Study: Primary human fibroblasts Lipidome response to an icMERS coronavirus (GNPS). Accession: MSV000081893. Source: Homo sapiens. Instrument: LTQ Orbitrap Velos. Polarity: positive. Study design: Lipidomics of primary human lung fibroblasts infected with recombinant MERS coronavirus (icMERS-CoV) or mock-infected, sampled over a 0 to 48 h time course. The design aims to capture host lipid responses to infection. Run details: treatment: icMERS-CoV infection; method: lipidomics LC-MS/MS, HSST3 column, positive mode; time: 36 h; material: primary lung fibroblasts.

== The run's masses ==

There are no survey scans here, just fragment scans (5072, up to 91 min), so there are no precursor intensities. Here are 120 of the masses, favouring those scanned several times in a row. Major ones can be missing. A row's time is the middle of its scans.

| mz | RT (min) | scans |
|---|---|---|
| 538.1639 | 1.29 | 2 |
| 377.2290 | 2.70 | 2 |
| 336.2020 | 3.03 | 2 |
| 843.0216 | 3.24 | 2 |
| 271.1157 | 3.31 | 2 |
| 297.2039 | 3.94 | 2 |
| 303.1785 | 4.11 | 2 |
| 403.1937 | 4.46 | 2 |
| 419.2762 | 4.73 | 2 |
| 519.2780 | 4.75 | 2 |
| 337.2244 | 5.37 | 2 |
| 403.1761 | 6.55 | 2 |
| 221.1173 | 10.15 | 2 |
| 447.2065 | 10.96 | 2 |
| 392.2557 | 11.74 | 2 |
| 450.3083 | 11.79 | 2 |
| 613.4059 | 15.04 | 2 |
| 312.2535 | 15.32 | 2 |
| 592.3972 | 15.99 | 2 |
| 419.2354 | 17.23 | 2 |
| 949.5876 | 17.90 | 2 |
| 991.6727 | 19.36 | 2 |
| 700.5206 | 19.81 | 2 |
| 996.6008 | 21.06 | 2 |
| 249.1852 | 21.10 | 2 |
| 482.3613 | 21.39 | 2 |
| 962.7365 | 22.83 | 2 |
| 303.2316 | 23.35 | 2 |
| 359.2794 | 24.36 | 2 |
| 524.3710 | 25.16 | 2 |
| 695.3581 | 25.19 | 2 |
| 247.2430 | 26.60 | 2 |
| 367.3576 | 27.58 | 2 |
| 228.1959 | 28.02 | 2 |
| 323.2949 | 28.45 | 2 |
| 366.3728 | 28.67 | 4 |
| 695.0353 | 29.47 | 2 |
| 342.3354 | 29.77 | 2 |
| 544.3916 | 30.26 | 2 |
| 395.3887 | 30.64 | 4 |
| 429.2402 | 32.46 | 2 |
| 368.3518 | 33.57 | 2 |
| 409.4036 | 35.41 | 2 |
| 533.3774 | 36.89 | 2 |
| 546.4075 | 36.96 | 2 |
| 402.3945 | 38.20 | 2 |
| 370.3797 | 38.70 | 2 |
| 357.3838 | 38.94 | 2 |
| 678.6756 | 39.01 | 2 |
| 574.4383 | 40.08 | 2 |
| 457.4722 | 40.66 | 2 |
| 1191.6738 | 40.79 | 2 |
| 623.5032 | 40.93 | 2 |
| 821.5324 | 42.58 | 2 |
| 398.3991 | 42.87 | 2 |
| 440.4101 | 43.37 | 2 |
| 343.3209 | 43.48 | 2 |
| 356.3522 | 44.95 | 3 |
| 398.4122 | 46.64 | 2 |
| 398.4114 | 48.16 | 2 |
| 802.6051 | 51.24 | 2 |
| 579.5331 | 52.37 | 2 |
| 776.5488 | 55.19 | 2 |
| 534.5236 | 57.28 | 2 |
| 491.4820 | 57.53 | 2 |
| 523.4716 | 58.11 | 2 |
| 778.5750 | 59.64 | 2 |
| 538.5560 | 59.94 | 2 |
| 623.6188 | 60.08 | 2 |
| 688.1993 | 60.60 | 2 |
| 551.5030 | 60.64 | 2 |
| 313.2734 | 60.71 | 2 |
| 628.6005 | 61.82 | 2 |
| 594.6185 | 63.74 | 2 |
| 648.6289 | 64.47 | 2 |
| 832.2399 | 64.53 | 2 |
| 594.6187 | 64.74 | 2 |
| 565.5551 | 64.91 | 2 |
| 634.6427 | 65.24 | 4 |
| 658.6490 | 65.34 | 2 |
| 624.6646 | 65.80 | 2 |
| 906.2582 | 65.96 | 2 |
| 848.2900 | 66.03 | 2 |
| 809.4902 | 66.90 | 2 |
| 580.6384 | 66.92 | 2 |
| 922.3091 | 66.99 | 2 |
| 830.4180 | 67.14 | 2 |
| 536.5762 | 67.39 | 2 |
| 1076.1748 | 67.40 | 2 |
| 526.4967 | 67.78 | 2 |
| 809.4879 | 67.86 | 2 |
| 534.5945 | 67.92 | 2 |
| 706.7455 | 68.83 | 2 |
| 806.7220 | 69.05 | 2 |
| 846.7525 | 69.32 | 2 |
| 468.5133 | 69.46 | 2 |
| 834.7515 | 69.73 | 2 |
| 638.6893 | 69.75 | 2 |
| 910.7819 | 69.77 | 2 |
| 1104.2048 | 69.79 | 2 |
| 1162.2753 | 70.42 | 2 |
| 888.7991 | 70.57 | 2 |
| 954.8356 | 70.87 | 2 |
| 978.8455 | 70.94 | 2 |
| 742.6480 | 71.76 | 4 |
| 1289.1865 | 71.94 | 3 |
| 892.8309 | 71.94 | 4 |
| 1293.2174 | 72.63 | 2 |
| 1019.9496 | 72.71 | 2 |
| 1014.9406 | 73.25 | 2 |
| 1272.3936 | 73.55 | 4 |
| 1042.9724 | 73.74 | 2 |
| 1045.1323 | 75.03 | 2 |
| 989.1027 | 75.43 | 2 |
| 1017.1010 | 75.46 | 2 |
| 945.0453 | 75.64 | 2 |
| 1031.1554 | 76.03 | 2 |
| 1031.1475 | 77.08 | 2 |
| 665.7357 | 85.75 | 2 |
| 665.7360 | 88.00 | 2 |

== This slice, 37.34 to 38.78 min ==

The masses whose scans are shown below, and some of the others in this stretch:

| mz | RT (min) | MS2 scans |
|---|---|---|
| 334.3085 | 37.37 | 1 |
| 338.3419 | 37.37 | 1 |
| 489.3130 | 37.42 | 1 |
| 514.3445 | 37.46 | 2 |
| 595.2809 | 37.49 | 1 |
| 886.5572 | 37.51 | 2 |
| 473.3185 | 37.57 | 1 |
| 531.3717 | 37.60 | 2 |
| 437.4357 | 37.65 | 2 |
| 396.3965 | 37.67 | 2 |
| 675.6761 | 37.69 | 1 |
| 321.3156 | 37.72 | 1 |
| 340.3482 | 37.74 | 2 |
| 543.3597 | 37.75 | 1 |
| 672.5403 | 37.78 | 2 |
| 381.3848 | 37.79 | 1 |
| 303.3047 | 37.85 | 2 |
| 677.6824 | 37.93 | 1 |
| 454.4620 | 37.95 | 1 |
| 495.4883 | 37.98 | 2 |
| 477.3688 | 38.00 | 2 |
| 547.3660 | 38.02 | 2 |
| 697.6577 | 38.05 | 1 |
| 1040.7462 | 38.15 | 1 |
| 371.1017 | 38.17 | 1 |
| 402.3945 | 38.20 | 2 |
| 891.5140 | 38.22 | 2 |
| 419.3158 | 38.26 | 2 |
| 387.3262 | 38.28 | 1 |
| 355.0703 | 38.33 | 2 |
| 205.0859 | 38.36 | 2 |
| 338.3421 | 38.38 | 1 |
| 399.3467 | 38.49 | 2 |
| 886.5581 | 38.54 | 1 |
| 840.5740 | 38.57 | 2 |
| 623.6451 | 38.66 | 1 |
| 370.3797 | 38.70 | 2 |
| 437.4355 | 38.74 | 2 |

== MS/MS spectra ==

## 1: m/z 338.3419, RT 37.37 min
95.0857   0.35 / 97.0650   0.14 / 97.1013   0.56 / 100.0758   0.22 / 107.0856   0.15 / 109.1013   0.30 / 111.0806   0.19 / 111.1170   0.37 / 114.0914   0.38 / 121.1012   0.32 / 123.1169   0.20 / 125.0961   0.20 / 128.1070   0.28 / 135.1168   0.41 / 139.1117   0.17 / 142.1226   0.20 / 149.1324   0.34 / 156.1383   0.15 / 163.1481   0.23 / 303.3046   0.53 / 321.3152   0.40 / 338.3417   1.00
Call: Lipid FA 22:1 amide (C22H43NO, [M+H]+); chains and positions are not fixed.
Peaks:
95.0857: C7H11+
97.0650: C6H9O+
97.1013: C7H13+
100.0758: C5H10NO+
107.0856: C8H11+
109.1013: C8H13+
111.0806: C7H11O+
111.1170: C8H15+
114.0914: C6H12NO+
121.1012: C9H13+
123.1169: C9H15+
125.0961: C8H13O+
128.1070: C7H14NO+
135.1168: C10H15+
139.1117: C9H15O+
142.1226: C8H16NO+
149.1324: C11H17+
156.1383: C9H18NO+
163.1481: C12H19+
303.3046: C22H39+
321.3152: C22H41O+
338.3417: precursor

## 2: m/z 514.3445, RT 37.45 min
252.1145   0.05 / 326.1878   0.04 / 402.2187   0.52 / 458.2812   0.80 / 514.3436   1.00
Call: Mass differences fit C4H8 to 458.2812. Formula candidates: C31H49NO3P+ 0.13. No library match.

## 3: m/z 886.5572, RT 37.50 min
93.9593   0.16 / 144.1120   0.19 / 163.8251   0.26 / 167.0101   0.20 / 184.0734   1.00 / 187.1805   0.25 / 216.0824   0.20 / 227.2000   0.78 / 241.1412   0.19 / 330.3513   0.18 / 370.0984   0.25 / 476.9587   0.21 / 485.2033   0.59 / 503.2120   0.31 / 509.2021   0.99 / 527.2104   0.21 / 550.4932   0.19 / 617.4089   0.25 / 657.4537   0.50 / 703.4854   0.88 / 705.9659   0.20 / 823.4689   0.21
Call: Tentatively the lipid PC 42:10;O2 (C50H80NO10P, [M+H]+).
Peaks:
167.0101: C4H8O5P+
184.0734: C5H15NO4P+
227.2000: C14H27O2+
550.4932: C31H69NO4P+
617.4089: C40H58O3P+
703.4854: C45H68O4P+

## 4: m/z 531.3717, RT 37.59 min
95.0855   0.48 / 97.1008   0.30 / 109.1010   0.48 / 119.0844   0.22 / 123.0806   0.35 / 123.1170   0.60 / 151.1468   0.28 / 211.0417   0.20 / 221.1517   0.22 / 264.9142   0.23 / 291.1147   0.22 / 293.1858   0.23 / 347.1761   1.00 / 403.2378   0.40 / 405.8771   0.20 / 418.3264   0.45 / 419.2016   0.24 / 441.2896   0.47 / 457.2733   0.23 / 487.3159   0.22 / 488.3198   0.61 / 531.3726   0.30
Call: Low-mass fragments fit 123.1170 C9H15+, 123.0806 C8H11O+, 109.1010 C8H13+, 97.1008 C7H13+, 95.0855 C7H11+. No formula scored well. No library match.

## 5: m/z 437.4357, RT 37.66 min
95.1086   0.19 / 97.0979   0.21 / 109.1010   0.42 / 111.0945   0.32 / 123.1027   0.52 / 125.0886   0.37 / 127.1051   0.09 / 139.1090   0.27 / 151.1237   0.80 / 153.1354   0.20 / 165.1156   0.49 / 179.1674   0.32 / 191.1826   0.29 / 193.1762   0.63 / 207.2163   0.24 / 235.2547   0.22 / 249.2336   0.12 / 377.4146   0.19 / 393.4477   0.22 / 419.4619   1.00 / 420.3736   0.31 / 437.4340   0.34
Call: The ion is C29H57O2+. This scan alone may not settle the call. Some main peaks are unassigned, so the spectrum may be mixed.

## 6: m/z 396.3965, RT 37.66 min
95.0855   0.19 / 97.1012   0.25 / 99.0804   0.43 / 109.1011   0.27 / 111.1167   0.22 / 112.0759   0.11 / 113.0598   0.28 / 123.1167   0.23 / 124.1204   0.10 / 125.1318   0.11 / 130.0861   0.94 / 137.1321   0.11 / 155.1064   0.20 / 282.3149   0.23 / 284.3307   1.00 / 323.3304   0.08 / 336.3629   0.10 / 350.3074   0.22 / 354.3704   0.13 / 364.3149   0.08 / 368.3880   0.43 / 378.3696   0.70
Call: Low-mass fragments fit 137.1321 C10H17+, 125.1318 C9H17+, 123.1167 C9H15+, 111.1167 C8H15+, 109.1011 C8H13+, 97.1012 C7H13+, 95.0855 C7H11+. No formula scored well. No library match.

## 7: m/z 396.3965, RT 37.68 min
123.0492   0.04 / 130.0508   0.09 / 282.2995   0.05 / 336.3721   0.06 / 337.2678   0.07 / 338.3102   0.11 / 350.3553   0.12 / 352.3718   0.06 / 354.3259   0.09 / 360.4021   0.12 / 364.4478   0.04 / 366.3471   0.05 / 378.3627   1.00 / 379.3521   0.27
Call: Mass differences fit C2H6O to 350.3553. Low-mass fragments fit 130.0508 C5H8NO3+. No formula scored well. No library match.

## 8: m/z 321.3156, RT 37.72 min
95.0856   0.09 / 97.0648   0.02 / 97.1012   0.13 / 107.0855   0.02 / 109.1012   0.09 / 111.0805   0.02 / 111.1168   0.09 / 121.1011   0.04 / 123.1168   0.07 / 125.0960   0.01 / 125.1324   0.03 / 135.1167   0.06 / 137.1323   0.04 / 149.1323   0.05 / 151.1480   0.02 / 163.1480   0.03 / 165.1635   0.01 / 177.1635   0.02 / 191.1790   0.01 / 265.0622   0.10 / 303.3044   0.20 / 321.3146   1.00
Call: The ion is C22H41O+.
Peaks:
95.0856: C7H11+
97.0648: C6H9O+
97.1012: C7H13+
107.0855: C8H11+
109.1012: C8H13+
111.0805: C7H11O+
111.1168: C8H15+
121.1011: C9H13+
123.1168: C9H15+
125.0960: C8H13O+
125.1324: C9H17+
135.1167: C10H15+
137.1323: C10H17+
149.1323: C11H17+
151.1480: C11H19+
163.1480: C12H19+
165.1635: C12H21+
177.1635: C13H21+
191.1790: C14H23+
303.3044: C22H39+
321.3146: precursor

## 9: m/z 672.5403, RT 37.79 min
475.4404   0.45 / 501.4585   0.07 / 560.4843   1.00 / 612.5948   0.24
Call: Likely inorganic or metal-containing ion. This scan alone may not settle the call.

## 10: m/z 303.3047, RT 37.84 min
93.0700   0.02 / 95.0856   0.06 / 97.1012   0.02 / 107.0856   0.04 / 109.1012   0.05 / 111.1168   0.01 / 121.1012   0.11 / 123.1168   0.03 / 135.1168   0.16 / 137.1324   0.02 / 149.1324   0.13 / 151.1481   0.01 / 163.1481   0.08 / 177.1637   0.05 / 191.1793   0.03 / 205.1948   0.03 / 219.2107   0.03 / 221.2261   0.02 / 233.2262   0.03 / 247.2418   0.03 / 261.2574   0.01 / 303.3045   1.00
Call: The ion is C22H39+.
Possible structures for C22H38 [M+H]+ (probability):
CCC=CCC=CCC=CCC=CCCCCCCCCC (in silico) 11%
other 89%
Peaks:
93.0700: C7H9+
95.0856: C7H11+
97.1012: C7H13+
107.0856: C8H11+
109.1012: C8H13+
111.1168: C8H15+
121.1012: C9H13+
123.1168: C9H15+
135.1168: C10H15+
137.1324: C10H17+
149.1324: C11H17+
151.1481: C11H19+
163.1481: C12H19+
177.1637: C13H21+
191.1793: C14H23+
205.1948: C15H25+
219.2107: C16H27+
221.2261: C16H29+
233.2262: C17H29+
247.2418: C18H31+
261.2574: C19H33+
303.3045: precursor

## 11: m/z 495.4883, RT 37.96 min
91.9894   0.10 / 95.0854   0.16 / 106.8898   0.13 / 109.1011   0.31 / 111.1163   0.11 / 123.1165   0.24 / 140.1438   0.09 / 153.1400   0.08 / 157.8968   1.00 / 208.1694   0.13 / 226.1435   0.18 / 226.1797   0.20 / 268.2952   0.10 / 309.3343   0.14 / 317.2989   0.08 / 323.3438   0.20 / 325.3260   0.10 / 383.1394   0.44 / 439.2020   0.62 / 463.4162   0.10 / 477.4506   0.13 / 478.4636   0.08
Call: The ion is C31H63N2O2+. This scan alone may not settle the call.

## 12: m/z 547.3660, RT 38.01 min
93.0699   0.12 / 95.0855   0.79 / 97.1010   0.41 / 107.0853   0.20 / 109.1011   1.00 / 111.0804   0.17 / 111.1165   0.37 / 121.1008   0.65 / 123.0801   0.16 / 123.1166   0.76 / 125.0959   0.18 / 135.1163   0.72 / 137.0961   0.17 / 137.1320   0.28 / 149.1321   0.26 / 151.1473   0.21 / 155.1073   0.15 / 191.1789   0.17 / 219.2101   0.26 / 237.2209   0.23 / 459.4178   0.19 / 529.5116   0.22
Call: Low-mass fragments fit 155.1073 C9H15O2+, 151.1473 C11H19+, 149.1321 C11H17+, 137.1320 C10H17+, 135.1163 C10H15+, 123.1166 C9H15+, 121.1008 C9H13+, 111.1165 C8H15+, 109.1011 C8H13+, 107.0853 C8H11+, 97.1010 C7H13+, 95.0855 C7H11+, 93.0699 C7H9+. Formula candidates: C32H51O7+ 0.20. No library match.

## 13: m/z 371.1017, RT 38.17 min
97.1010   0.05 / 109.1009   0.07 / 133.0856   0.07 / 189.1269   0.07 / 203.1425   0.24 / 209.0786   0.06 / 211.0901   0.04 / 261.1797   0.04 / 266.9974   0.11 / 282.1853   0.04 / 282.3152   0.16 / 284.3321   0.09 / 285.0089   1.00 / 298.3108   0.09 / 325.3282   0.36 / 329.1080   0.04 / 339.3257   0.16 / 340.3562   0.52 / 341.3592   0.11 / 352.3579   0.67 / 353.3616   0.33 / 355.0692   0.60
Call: Likely siloxane background ion.

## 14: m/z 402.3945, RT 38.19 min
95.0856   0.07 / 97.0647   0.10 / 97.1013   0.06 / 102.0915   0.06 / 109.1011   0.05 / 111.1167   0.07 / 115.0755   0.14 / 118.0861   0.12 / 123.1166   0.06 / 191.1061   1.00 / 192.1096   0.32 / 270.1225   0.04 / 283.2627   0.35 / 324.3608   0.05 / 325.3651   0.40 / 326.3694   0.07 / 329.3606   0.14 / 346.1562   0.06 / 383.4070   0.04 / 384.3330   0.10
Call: Low-mass fragments fit 123.1166 C9H15+, 118.0861 C5H12NO2+, 111.1167 C8H15+, 97.1013 C7H13+, 95.0856 C7H11+. No formula scored well. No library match.

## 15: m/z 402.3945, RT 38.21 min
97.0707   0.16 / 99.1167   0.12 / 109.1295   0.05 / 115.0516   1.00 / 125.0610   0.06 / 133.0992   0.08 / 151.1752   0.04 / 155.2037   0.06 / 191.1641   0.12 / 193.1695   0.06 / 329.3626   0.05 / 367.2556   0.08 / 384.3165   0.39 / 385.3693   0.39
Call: Tentative composition C24H52NO3+.

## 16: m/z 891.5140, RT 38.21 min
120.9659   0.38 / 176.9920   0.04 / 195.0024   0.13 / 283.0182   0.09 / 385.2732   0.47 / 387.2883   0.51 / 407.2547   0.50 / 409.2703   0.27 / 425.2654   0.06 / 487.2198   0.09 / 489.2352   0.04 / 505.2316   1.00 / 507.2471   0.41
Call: Likely formula C50H77O10P ([M+Na]+, ion C50H77NaO10P+).
Peaks:
176.9920: C3H7NaO5P+
195.0024: C3H9NaO6P+
283.0182: C6H13NaO9P+

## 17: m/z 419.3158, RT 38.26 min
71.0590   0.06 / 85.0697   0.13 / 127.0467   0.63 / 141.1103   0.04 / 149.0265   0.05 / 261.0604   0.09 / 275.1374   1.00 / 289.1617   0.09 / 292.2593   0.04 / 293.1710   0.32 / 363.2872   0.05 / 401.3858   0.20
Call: The ion is C26H43O4+. This scan alone may not settle the call. Some main peaks are unassigned, so the spectrum may be mixed.

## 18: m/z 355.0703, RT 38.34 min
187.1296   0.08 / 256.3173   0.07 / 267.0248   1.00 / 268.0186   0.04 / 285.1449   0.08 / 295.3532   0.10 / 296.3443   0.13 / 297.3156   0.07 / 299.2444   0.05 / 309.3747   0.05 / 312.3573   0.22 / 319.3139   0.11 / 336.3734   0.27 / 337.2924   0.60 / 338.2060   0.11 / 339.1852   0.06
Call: Likely siloxane background ion. This scan alone may not settle the call.

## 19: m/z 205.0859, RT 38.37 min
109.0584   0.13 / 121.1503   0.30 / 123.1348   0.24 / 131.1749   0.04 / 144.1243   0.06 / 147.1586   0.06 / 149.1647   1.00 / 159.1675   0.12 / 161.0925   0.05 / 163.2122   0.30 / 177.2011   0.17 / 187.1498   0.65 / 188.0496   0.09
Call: The ion is C12H13O3+. This scan alone may not settle the call. Some main peaks are unassigned, so the spectrum may be mixed.

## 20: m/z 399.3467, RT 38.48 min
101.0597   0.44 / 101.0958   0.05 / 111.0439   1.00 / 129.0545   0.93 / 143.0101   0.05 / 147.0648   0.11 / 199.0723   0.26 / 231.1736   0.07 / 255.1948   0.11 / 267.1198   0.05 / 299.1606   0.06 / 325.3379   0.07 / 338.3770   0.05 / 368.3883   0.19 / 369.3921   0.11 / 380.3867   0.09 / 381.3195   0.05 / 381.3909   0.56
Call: Likely formula C24H46O4 ([M+H]+, ion C24H47O4+).
Possible structures for C24H46O4 [M+H]+ (probability):
6-octadecoxy-6-oxohexanoic acid, CCCCCCCCCCCCCCCCCCOC(=O)CCCCC(=O)O 12%
bis(7-methyloctyl) hexanedioate, CC(C)CCCCCCOC(=O)CCCCC(=O)OCCCCCCC(C)C 10%
dinonyl hexanedioate, CCCCCCCCCOC(=O)CCCCC(=O)OCCCCCCCCC 6%
1-O-pentyl 6-O-tridecyl hexanedioate, CCCCCCCCCCCCCOC(=O)CCCCC(=O)OCCCCC 4%
other 68%
Peaks:
101.0597: C5H9O2+
101.0958: C6H13O+
111.0439: C6H7O2+
129.0545: C6H9O3+
147.0648: C6H11O4+
255.1948: C15H27O3+

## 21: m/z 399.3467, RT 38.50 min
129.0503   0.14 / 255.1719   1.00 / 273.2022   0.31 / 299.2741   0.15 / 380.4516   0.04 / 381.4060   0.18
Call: The ion is C24H47O4+. This scan alone may not settle the call. Some main peaks are unassigned, so the spectrum may be mixed.

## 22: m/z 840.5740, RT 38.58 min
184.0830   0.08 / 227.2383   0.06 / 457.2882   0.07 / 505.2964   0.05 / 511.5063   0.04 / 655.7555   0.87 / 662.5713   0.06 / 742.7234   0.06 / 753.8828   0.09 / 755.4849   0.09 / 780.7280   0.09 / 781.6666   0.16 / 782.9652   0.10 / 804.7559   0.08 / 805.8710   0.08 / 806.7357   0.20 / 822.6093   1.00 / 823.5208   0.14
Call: Tentative composition C46H83NO10P+. Some main peaks are unassigned, so the spectrum may be mixed.

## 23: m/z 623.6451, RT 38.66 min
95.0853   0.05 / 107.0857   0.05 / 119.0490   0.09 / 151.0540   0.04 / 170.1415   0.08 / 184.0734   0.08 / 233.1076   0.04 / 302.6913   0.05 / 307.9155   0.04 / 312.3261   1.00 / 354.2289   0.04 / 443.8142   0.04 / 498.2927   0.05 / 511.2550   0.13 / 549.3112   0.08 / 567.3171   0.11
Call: The ion is C40H83N2O2+.
Peaks:
95.0853: C7H11+
107.0857: C8H11+
312.3261: C20H42NO+

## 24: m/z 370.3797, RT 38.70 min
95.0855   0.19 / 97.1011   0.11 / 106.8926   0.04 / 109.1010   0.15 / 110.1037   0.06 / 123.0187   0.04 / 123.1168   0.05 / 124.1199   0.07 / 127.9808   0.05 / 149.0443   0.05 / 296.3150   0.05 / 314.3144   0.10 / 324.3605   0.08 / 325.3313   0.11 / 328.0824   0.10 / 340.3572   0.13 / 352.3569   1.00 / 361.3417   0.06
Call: Tentative composition C22H48N3O+. This scan alone may not settle the call.

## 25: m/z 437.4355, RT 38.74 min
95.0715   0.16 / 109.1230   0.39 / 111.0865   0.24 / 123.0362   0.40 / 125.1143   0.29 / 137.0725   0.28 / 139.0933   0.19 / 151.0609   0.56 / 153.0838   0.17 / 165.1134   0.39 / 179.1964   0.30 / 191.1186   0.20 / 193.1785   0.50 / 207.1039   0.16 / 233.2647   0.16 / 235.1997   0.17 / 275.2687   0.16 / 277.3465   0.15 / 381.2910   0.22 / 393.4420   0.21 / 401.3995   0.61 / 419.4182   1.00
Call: Tentative composition C29H57O2+. This scan alone may not settle the call. Some main peaks are unassigned, so the spectrum may be mixed.

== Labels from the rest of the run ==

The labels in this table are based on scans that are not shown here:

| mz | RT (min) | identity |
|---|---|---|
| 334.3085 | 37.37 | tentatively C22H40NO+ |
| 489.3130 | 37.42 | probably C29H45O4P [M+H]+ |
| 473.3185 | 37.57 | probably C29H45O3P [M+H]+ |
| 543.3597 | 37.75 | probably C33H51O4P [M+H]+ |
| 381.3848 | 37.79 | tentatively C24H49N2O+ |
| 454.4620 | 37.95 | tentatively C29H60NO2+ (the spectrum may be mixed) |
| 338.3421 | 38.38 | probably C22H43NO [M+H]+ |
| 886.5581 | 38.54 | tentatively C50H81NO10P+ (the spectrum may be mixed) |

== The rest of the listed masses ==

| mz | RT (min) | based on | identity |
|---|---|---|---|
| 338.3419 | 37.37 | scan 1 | FA 22:1 amide, C22H43NO [M+H]+, usually a lab contaminant |
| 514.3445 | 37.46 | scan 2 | unassigned |
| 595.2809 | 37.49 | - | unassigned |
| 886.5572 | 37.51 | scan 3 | tentatively PC 42:10;O2, C50H80NO10P [M+H]+ |
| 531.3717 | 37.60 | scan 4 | unassigned |
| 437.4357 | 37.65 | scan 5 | probably C29H57O2+ (the spectrum may be mixed) |
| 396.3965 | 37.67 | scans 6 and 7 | unassigned |
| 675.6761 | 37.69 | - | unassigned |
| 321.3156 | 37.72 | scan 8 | C22H41O+ |
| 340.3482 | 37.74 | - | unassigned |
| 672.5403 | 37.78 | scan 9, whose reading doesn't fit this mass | unassigned |
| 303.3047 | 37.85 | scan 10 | C22H39+ |
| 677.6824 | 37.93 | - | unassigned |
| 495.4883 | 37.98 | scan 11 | probably C31H63N2O2+ |
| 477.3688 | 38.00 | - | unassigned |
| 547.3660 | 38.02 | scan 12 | unassigned |
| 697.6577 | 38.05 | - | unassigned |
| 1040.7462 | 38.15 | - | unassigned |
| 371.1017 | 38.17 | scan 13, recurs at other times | probably a siloxane background ion (perhaps background, or a peak's tail) |
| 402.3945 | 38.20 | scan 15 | tentatively C24H52NO3+ |
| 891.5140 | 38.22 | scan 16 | probably C50H77O10P [M+Na]+ |
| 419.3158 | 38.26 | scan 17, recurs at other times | probably C26H43O4+ (the spectrum may be mixed) (perhaps background, or a peak's tail) |
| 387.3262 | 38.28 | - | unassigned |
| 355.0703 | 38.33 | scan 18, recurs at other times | probably a siloxane background ion (perhaps background, or a peak's tail) |
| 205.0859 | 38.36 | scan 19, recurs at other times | probably C12H13O3+ (the spectrum may be mixed) (perhaps background, or a peak's tail) |
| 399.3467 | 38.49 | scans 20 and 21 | probably C24H46O4 [M+H]+ |
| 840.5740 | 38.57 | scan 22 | tentatively C46H83NO10P+ (the spectrum may be mixed) |
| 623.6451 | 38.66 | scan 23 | C40H83N2O2+ |
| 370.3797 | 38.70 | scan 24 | tentatively C22H48N3O+ |
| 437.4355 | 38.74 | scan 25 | tentatively C29H57O2+ (the spectrum may be mixed) |